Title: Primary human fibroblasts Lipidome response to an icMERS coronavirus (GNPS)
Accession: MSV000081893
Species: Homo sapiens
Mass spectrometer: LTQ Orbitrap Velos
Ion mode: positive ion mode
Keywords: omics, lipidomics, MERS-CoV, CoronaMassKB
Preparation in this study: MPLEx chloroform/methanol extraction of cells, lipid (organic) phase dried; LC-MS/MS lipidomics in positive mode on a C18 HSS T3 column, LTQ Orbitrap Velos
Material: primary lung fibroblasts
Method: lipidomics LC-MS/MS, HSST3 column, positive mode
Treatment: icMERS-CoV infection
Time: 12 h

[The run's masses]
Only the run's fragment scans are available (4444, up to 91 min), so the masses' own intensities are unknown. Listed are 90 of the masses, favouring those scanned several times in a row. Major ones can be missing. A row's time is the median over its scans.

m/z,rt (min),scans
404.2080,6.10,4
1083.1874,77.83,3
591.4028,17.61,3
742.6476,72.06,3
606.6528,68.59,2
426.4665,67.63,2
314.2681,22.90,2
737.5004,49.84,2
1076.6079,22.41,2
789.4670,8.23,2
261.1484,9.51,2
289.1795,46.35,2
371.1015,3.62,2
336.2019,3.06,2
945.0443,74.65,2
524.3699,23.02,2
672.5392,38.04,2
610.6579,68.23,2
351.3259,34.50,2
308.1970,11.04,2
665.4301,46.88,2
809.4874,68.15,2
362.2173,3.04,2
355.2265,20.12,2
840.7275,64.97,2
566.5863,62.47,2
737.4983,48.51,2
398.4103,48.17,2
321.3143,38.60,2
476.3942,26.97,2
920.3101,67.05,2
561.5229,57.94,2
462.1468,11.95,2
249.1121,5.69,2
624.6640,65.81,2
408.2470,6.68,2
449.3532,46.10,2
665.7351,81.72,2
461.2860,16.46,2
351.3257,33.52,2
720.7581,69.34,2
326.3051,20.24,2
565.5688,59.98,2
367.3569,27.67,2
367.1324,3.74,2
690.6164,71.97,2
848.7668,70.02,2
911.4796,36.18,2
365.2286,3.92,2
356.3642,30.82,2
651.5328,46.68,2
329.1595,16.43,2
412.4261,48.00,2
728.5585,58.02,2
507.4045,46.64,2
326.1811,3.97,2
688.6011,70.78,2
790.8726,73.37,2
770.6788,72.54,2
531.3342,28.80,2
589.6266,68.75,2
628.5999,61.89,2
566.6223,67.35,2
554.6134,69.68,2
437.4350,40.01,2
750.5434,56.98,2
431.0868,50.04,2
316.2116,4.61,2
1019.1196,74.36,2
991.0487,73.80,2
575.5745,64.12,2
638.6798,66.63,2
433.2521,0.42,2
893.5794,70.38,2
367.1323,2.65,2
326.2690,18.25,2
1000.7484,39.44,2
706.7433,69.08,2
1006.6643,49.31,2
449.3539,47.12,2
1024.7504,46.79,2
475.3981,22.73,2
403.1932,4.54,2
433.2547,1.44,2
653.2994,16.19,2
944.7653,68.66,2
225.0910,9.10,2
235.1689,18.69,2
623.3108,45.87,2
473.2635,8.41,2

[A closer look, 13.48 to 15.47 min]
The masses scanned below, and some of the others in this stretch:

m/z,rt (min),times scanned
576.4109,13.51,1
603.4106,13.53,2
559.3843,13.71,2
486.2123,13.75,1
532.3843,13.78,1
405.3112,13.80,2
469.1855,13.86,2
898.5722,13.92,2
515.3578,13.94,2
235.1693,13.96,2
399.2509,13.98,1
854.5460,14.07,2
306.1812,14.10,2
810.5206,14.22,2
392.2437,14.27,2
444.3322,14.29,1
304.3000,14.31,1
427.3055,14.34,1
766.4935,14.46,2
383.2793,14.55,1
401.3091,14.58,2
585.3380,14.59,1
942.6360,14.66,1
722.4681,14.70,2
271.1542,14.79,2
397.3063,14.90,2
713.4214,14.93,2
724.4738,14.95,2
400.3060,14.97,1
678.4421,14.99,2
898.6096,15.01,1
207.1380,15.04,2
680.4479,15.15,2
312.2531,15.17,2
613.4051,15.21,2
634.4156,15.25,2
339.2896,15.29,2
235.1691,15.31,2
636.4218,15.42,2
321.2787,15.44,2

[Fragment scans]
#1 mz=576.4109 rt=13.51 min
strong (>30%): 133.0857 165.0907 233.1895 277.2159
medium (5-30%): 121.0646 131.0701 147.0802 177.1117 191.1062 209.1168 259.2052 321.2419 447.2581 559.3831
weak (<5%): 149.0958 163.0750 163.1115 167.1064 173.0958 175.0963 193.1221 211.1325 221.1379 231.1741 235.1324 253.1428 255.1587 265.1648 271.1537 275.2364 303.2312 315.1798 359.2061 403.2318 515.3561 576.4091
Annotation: Tentatively Anapoe-X-114, CC(C)(C)CC(C)(C)c1ccc(OCCOCCOCCOCCOCCOCCOCCOCCO)cc1 or a related isomer (C30H54O9, [M+NH4]+). (p = 0.52).
Structure candidates for C30H54O9 [M+NH4]+, most likely first: Anapoe-X-114, CC(C)(C)CC(C)(C)c1ccc(OCCOCCOCCOCCOCCOCCOCCOCCO)cc1 0.36 | not listed 0.64
Peak assignments: 121.0646 C8H9O+ | 131.0701 C6H11O3+ | 133.0857 C6H13O3+ | 147.0802 C10H11O+ | 149.0958 C10H13O+ | 165.0907 C10H13O2+ | 177.1117 C8H17O4+ | 191.1062 C12H15O2+ | 209.1168 C12H17O3+ | 221.1379 C10H21O5+ | 233.1895 C16H25O+ | 259.2052 C18H27O+ | 277.2159 C18H29O2+ | 447.2581 C22H39O9+ | 559.3831 C30H55O9+ loss of NH3 | 576.4091 C30H58NO9+ precursor

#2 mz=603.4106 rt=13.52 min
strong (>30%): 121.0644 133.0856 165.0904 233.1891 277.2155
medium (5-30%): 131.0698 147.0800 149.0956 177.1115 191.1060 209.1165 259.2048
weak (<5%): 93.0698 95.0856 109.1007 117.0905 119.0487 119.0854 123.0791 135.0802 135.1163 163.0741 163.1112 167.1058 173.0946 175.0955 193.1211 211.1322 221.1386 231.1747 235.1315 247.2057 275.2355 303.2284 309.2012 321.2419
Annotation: Level 3: related to the [M+H]+ ion of Nonoxynol-9, CCCCCCCCCc1ccc(OCCOCCOCCOCCOCCOCCOCCOCCOCCO)cc1, with -CH2 (-14.0157 Da). (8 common, 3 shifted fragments) Formula C32H58O10, [M+H]+. Likely change: one CH2 fewer (demethylated form or lower homolog). The formula is firmer than the structure.
Peak assignments: 121.0644 C8H9O+ | 133.0856 C6H13O3+ | 147.0800 C10H11O+ | 165.0904 C10H13O2+ | 177.1115 C8H17O4+ | 209.1165 C12H17O3+ | 211.1322 C12H19O3+ | 233.1891 C16H25O+ | 235.1315 C14H19O3+ | 247.2057 C17H27O+ | 277.2155 C18H29O2+ | 321.2419 C20H33O3+

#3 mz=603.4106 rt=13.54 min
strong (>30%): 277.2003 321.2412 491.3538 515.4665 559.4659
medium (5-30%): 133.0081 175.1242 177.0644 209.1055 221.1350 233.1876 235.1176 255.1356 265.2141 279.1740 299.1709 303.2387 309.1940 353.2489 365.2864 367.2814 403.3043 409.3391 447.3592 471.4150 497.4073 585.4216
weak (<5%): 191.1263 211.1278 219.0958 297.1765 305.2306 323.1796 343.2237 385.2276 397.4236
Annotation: Ion C32H59O10+, likely [M+H]+ of C32H58O10; structure open. This scan alone may not settle the call. (p = 0.84).
Structure candidates for C32H58O10 [M+H]+, most likely first: Igepal CA, CC(C)(C)CC(C)(C)c1ccc(OCCOCCOCCOCCOCCOCCOCCOCCOCCO)cc1 0.26 | CCCCCCCCc1ccc(OCCOCCOCCOCCOCCOCCOCCOCCOCCO)cc1 0.10 | not listed 0.64
Peak assignments: 235.1176 C10H19O6+ | 255.1356 C17H19O2+ | 265.2141 C17H29O2+ | 277.2003 C14H29O5+ | 279.1740 C20H23O+ | 299.1709 C12H27O8+ | 321.2412 C20H33O3+ | 323.1796 C25H23+ | 365.2864 C19H41O6+ | 367.2814 C22H39O4+ | 403.3043 C22H43O6+ | 491.3538 C26H51O8+

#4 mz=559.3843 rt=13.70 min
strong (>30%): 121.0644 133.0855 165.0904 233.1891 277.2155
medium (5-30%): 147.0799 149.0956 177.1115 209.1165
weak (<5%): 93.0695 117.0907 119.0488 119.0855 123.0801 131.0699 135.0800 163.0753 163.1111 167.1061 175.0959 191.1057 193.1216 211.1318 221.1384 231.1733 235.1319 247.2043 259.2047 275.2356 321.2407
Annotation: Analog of Nonoxynol-9 (CCCCCCCCCc1ccc(OCCOCCOCCOCCOCCOCCOCCOCCOCCO)cc1); mass difference -58.0419, -C3H6O. (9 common, 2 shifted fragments) So [M+H]+ of C30H54O9. Treat the relationship as a lead only.
Peak assignments: 121.0644 C8H9O+ | 133.0855 C6H13O3+ | 147.0799 C10H11O+ | 165.0904 C10H13O2+ | 177.1115 C8H17O4+ | 209.1165 C12H17O3+ | 211.1318 C12H19O3+ | 233.1891 C16H25O+ | 235.1319 C14H19O3+ | 247.2043 C17H27O+ | 277.2155 C18H29O2+

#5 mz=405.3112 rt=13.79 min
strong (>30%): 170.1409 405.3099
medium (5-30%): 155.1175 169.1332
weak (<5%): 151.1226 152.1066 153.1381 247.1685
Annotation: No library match. Formula candidates: C24H41N2O3+, score 0.85. If right, neutral C24H40N2O3, [M+H]+. Assuming C24H41N2O3+: peaks explained: 169.1332 C9H17N2O+, 155.1175 C8H15N2O+.

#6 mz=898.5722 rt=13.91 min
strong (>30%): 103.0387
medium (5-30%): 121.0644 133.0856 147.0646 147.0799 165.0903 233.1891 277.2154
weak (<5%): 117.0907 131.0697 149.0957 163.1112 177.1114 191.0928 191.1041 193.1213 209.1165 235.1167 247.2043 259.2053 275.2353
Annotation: Ion C44H84NO17+, likely [M+NH4]+ of C44H80O17; structure open. (p = 0.97).
Structure candidates for C44H80O17 [M+NH4]+, most likely first: CCCCCCCCc1ccc(OCCOCCOCCOCCOCCOCCOCCOCCOCCOCCOCCOCCOCCOCCOCC(=O)O)cc1 0.23 | CC(C)(C)CC(C)(C)c1ccc(OCCOCCOCCOCCOCCOCCOCCOCCOCCOCCOCCOCCOCCOCCOCC(=O)O)cc1 (in silico) 0.09 | not listed 0.68
Peak assignments: 103.0387 C4H7O3+ | 121.0644 C8H9O+ | 133.0856 C6H13O3+ | 147.0646 C6H11O4+ | 147.0799 C10H11O+ | 165.0903 C10H13O2+ | 233.1891 C16H25O+ | 277.2154 C18H29O2+

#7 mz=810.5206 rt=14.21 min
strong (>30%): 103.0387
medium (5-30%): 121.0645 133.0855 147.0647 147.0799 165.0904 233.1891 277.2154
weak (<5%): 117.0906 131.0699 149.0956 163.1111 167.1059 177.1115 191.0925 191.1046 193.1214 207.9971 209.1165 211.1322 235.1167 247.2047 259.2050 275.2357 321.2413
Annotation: Ion C40H76NO15+, likely [M+NH4]+ of C40H72O15; structure open. (p = 0.98). Likely class: Benzene and substituted derivatives.
Structure candidates for C40H72O15 [M+NH4]+, most likely first: CCCCCCCCc1ccc(OCCOCCOCCOCCOCCOCCOCCOCCOCCOCCOCCOCCOCC(=O)O)cc1 0.25 | CC(C)(C)CC(C)(C)c1ccc(OCCOCCOCCOCCOCCOCCOCCOCCOCCOCCOCCOCCOCC(=O)O)cc1 (in silico) 0.13 | not listed 0.62
Peak assignments: 103.0387 C4H7O3+ | 121.0645 C8H9O+ | 133.0855 C6H13O3+ | 147.0647 C6H11O4+ | 147.0799 C10H11O+ | 165.0904 C10H13O2+ | 233.1891 C16H25O+ | 235.1167 C10H19O6+ | 277.2154 C18H29O2+

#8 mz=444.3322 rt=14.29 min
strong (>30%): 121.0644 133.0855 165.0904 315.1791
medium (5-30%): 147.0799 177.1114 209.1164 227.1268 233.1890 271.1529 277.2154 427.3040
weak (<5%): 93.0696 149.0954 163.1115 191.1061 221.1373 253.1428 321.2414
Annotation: [M+NH4]+ of C24H42O6; best candidate, uncertain: CC(C)(C)CC(C)(C)c1ccc(OCCOCCOCCOCCOCCO)cc1. (p = 0.58). Likely class: Benzene and substituted derivatives.
Structure candidates for C24H42O6 [M+NH4]+, most likely first: CC(C)(C)CC(C)(C)c1ccc(OCCOCCOCCOCCOCCO)cc1 0.58 | CCCCCC(C)(C)c1ccc(OCCOCCOCCOCCOCCO)cc1 0.04 | not listed 0.38
Peak assignments: 121.0644 C8H9O+ | 147.0799 C10H11O+ | 165.0904 C10H13O2+ | 209.1164 C12H17O3+ | 227.1268 C12H19O4+ | 233.1890 C16H25O+ | 271.1529 C14H23O5+ | 315.1791 C16H27O6+ | 427.3040 C24H43O6+ loss of NH3

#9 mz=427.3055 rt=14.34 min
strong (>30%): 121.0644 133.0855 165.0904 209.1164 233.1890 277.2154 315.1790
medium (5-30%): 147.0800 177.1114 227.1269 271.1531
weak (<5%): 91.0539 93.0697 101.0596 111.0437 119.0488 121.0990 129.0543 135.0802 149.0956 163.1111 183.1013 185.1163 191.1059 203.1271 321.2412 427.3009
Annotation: Comes out with scan 8, and the two masses fit one molecule, C24H42O6, as [M+NH4]+ there and [M+H]+ here. The ion is then C24H43O6+.
Structure candidates for C24H42O6 [M+H]+, most likely first: CC(C)(C)CC(C)(C)c1ccc(OCCOCCOCCOCCOCCO)cc1 0.52 | CCCCCC(C)(C)c1ccc(OCCOCCOCCOCCOCCO)cc1 0.04 | not listed 0.44
Peak assignments: 93.0697 C7H9+ | 121.0644 C8H9O+ | 147.0800 C10H11O+ | 165.0904 C10H13O2+ | 209.1164 C12H17O3+ | 227.1269 C12H19O4+ | 233.1890 C16H25O+ | 271.1531 C14H23O5+ | 277.2154 C18H29O2+ | 315.1790 C16H27O6+ | 427.3009 C24H43O6+ precursor

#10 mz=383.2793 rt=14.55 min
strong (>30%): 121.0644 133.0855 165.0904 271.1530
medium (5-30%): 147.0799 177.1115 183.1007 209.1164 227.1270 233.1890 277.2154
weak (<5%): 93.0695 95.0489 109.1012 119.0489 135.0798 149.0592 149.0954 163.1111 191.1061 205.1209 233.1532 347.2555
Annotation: Ion C22H39O5+, likely [M+H]+ of C22H38O5; structure open. (p = 1.00). Likely class: Benzene and substituted derivatives.
Structure candidates for C22H38O5 [M+H]+, most likely first: Triton X-45(n=4), CC(C)(C)CC(C)(C)c1ccc(OCCOCCOCCOCCO)cc1 0.56 | not listed 0.44
Peak assignments: 121.0644 C8H9O+ | 147.0799 C10H11O+ | 149.0592 C9H9O2+ | 165.0904 C10H13O2+ | 183.1007 C10H15O3+ | 191.1061 C12H15O2+ | 209.1164 C12H17O3+ | 227.1270 C12H19O4+ | 233.1890 C16H25O+ | 271.1530 C14H23O5+ | 277.2154 C18H29O2+

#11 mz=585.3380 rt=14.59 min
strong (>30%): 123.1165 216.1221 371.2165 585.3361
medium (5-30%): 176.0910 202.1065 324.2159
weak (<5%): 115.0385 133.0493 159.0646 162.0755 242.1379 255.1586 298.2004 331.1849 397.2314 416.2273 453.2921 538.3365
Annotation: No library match. Formula candidates: C29H49N2O10+, score 0.09. By mass alone: 123.1165 C9H15+.

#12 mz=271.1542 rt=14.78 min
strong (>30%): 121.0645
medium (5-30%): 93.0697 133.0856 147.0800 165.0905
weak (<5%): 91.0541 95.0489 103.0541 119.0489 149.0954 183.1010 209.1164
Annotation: Ion C14H23O5+, likely [M+H]+ of C14H22O5; structure open. (p = 0.99). Likely class: Phenol ethers.
Structure candidates for C14H22O5 [M+H]+, most likely first: 2-[2-[2-(2-phenoxyethoxy)ethoxy]ethoxy]ethanol, OCCOCCOCCOCCOc1ccccc1 0.51 | not listed 0.49
Peak assignments: 93.0697 C7H9+ | 121.0645 C8H9O+ | 133.0856 C6H13O3+ | 147.0800 C10H11O+ | 165.0905 C10H13O2+

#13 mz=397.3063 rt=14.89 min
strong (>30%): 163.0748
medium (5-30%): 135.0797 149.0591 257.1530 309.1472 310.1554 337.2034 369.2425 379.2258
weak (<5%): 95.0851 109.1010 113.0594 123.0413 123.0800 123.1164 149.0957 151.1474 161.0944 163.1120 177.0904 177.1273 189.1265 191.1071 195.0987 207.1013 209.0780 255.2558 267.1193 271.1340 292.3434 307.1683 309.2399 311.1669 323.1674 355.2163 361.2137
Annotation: Ion formula C22H41N2O4+; adduct and structure open. This ion alone may not settle the call. (p = 0.92).
Peak assignments: 123.1164 C9H15+ | 135.0797 C9H11O+ | 149.0591 C9H9O2+ | 163.0748 C10H11O2+ | 189.1265 C13H17O+

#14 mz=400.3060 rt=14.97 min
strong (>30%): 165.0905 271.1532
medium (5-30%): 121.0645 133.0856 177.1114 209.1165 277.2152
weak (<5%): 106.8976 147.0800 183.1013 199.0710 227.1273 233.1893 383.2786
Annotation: Ion C22H42NO5+, likely [M+NH4]+ of C22H38O5; structure open. (p = 1.00).
Structure candidates for C22H38O5 [M+NH4]+, most likely first: Triton X-45(n=4), CC(C)(C)CC(C)(C)c1ccc(OCCOCCOCCOCCO)cc1 0.53 | CCCCCC(C)(C)c1ccc(OCCOCCOCCOCCO)cc1 0.04 | not listed 0.43
Peak assignments: 121.0645 C8H9O+ | 165.0905 C10H13O2+ | 183.1013 C10H15O3+ | 209.1165 C12H17O3+ | 271.1532 C14H23O5+

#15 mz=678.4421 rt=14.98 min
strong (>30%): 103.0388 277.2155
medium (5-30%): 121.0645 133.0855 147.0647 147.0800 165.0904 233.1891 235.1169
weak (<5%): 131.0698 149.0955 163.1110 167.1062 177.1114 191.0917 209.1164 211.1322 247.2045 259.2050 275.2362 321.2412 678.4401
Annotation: Ion C34H64NO12+, likely [M+NH4]+ of C34H60O12; structure open. (p = 0.99).
Structure candidates for C34H60O12 [M+NH4]+, most likely first: CC(C)(C)CC(C)(C)c1ccc(OCCOCCOCCOCCOCCOCCOCCOCCOCCOCC(=O)O)cc1 (in silico) 0.14 | CCCCCCCCc1ccc(OCCOCCOCCOCCOCCOCCOCCOCCOCCOCC(=O)O)cc1 0.14 | not listed 0.72
Peak assignments: 103.0388 C4H7O3+ | 121.0645 C8H9O+ | 133.0855 C6H13O3+ | 147.0647 C6H11O4+ | 147.0800 C10H11O+ | 165.0904 C10H13O2+ | 233.1891 C16H25O+ | 235.1169 C10H19O6+ | 277.2155 C18H29O2+ | 678.4401 C34H64NO12+ precursor

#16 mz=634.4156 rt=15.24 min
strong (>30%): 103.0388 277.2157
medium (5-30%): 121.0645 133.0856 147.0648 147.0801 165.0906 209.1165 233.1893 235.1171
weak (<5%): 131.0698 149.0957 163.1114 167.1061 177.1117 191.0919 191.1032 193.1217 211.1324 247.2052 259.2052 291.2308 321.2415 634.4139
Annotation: Ion C32H60NO11+, likely [M+NH4]+ of C32H56O11; structure open. (p = 0.92).
Structure candidates for C32H56O11 [M+NH4]+, most likely first: CC(C)(C)CC(C)(C)c1ccc(OCCOCCOCCOCCOCCOCCOCCOCCOCC(=O)O)cc1 (in silico) 0.16 | CCCCCCCCc1ccc(OCCOCCOCCOCCOCCOCCOCCOCCOCC(=O)O)cc1 0.07 | CCCCCCCCc1ccccc1OCCOCCOCCOCCOCCOCCOCCOCCOCC(=O)O 0.04 | not listed 0.73
Peak assignments: 103.0388 C4H7O3+ | 121.0645 C8H9O+ | 133.0856 C6H13O3+ | 147.0648 C6H11O4+ | 147.0801 C10H11O+ | 165.0906 C10H13O2+ | 209.1165 C12H17O3+ | 233.1893 C16H25O+ | 235.1171 C10H19O6+ | 277.2157 C18H29O2+ | 634.4139 C32H60NO11+ precursor

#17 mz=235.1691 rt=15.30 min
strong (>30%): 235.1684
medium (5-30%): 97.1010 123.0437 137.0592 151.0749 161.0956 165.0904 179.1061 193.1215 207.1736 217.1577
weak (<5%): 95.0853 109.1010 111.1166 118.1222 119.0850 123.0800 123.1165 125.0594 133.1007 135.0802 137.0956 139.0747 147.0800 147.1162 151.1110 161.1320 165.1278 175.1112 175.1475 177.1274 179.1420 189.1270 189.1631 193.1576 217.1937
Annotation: Ion C15H23O2+, likely [M+H]+ of C15H22O2; structure open. (p = 0.94).
Peak assignments: 95.0853 C7H11+ | 97.1010 C7H13+ | 109.1010 C8H13+ | 111.1166 C8H15+ | 119.0850 C9H11+ | 123.0437 C7H7O2+ | 123.0800 C8H11O+ | 123.1165 C9H15+ | 125.0594 C7H9O2+ | 133.1007 C10H13+ | 135.0802 C9H11O+ | 137.0592 C8H9O2+ loss of C7H14 | 137.0956 C9H13O+ loss of C6H10O | 139.0747 C8H11O2+ loss of C7H12 | 147.0800 C10H11O+ loss of C5H12O | 147.1162 C11H15+ loss of C4H8O2 | 151.0749 C9H11O2+ loss of C6H12 | 151.1110 C10H15O+ loss of C5H8O | 161.0956 C11H13O+ loss of C4H10O | 161.1320 C12H17+ loss of C3H6O2 | 165.0904 C10H13O2+ loss of C5H10 | 165.1278 C11H17O+ loss of C4H6O | 175.1112 C12H15O+ loss of C3H8O | 175.1475 C13H19+ loss of C2H4O2 | 179.1061 C11H15O2+ loss of C4H8 | 189.1270 C13H17O+ loss of C2H6O | 189.1631 C14H21+ loss of CH2O2 | 193.1215 C12H17O2+ loss of C3H6 | 193.1576 C13H21O+ loss of C2H2O | 207.1736 C14H23O+ loss of CO | 217.1577 C15H21O+ loss of H2O | 235.1684 C15H23O2+ precursor

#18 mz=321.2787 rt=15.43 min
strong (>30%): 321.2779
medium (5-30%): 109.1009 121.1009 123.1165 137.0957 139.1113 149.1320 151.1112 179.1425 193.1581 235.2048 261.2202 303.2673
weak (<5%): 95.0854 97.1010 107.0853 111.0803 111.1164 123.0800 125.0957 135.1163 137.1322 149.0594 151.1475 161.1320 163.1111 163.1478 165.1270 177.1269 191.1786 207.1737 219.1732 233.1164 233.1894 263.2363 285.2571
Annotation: Ion C21H37O2+, likely [M+H]+ of C21H36O2; structure open. (p = 0.76).
Peak assignments: 95.0854 C7H11+ | 97.1010 C7H13+ | 107.0853 C8H11+ | 109.1009 C8H13+ | 111.0803 C7H11O+ | 111.1164 C8H15+ | 121.1009 C9H13+ | 123.0800 C8H11O+ | 123.1165 C9H15+ | 125.0957 C8H13O+ | 135.1163 C10H15+ | 137.0957 C9H13O+ | 137.1322 C10H17+ | 139.1113 C9H15O+ | 149.1320 C11H17+ | 151.1112 C10H15O+ | 151.1475 C11H19+ | 161.1320 C12H17+ | 163.1111 C11H15O+ | 163.1478 C12H19+ | 165.1270 C11H17O+ | 177.1269 C12H17O+ | 179.1425 C12H19O+ | 191.1786 C14H23+ | 193.1581 C13H21O+ | 207.1737 C14H23O+ | 219.1732 C15H23O+ | 233.1894 C16H25O+ loss of C5H12O | 235.2048 C16H27O+ loss of C5H10O | 261.2202 C18H29O+ loss of C3H8O | 263.2363 C18H31O+ loss of C3H6O | 285.2571 C21H33+ loss of 2 H2O | 303.2673 C21H35O+ loss of H2O | 321.2779 C21H37O2+ precursor

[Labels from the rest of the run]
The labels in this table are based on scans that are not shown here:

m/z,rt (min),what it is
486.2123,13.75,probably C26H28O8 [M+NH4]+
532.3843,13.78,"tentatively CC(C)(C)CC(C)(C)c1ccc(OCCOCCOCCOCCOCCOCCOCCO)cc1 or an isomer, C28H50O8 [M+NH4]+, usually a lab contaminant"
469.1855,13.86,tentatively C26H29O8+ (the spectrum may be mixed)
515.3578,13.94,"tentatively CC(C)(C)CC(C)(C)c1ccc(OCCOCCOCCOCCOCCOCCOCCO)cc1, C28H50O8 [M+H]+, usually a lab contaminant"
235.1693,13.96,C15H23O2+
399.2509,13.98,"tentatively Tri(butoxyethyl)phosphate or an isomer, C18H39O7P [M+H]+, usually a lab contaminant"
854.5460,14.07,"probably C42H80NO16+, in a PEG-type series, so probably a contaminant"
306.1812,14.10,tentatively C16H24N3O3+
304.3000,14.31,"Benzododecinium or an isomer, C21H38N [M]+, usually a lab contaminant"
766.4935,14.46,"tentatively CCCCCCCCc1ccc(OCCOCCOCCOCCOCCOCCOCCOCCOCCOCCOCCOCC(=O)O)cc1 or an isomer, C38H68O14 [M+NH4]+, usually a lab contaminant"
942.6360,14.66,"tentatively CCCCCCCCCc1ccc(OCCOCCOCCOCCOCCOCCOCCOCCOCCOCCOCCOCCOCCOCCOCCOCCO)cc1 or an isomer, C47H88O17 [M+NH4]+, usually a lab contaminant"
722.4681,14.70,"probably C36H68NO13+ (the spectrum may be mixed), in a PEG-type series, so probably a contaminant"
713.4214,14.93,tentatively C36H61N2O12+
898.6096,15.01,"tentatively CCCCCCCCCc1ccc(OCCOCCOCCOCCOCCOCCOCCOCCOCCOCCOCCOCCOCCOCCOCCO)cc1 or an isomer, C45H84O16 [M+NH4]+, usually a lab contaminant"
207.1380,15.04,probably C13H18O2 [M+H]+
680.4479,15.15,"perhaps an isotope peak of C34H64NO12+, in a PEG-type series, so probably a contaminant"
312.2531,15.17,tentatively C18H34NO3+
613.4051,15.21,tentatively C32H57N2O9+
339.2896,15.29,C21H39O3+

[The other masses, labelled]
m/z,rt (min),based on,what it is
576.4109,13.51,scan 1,"tentatively Anapoe-X-114 or an isomer, C30H54O9 [M+NH4]+, usually a lab contaminant"
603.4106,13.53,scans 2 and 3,"probably C32H58O10 [M+H]+, in a PEG-type series, so probably a contaminant"
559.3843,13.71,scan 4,"probably C30H54O9 [M+H]+, in a PEG-type series, so probably a contaminant"
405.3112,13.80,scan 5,not assigned
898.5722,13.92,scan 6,"probably C44H80O17 [M+NH4]+, in a PEG-type series, so probably a contaminant"
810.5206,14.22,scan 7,"probably C40H72O15 [M+NH4]+, in a PEG-type series, so probably a contaminant"
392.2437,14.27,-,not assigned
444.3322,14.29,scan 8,"tentatively CC(C)(C)CC(C)(C)c1ccc(OCCOCCOCCOCCOCCO)cc1, C24H42O6 [M+NH4]+, usually a lab contaminant"
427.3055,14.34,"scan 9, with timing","probably [M+H]+ of the molecule that gives 444.3322 (tentatively CC(C)(C)CC(C)(C)c1ccc(OCCOCCOCCOCCOCCO)cc1), usually a lab contaminant"
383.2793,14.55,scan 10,probably C22H38O5 [M+H]+
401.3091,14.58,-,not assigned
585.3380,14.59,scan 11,not assigned
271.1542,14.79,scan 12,probably C14H22O5 [M+H]+
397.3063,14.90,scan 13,probably C22H41N2O4+
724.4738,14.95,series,"probably an ethoxylated polymer, in a series with steps of C2H4O"
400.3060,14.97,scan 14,probably C22H38O5 [M+NH4]+
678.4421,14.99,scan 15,"probably C34H60O12 [M+NH4]+, in a PEG-type series, so probably a contaminant"
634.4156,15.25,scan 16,"probably C32H56O11 [M+NH4]+, in a PEG-type series, so probably a contaminant"
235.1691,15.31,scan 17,probably C15H22O2 [M+H]+
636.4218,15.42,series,"probably an ethoxylated polymer, in a series with steps of C2H4O"
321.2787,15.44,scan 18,probably C21H36O2 [M+H]+

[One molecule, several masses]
- At 14.29 min, 2 masses probably come from one molecule, tentatively CC(C)(C)CC(C)(C)c1ccc(OCCOCCOCCOCCOCCO)cc1 (C24H42O6), usually a lab contaminant: 444.3322 [M+NH4]+ and 427.3055 [M+H]+.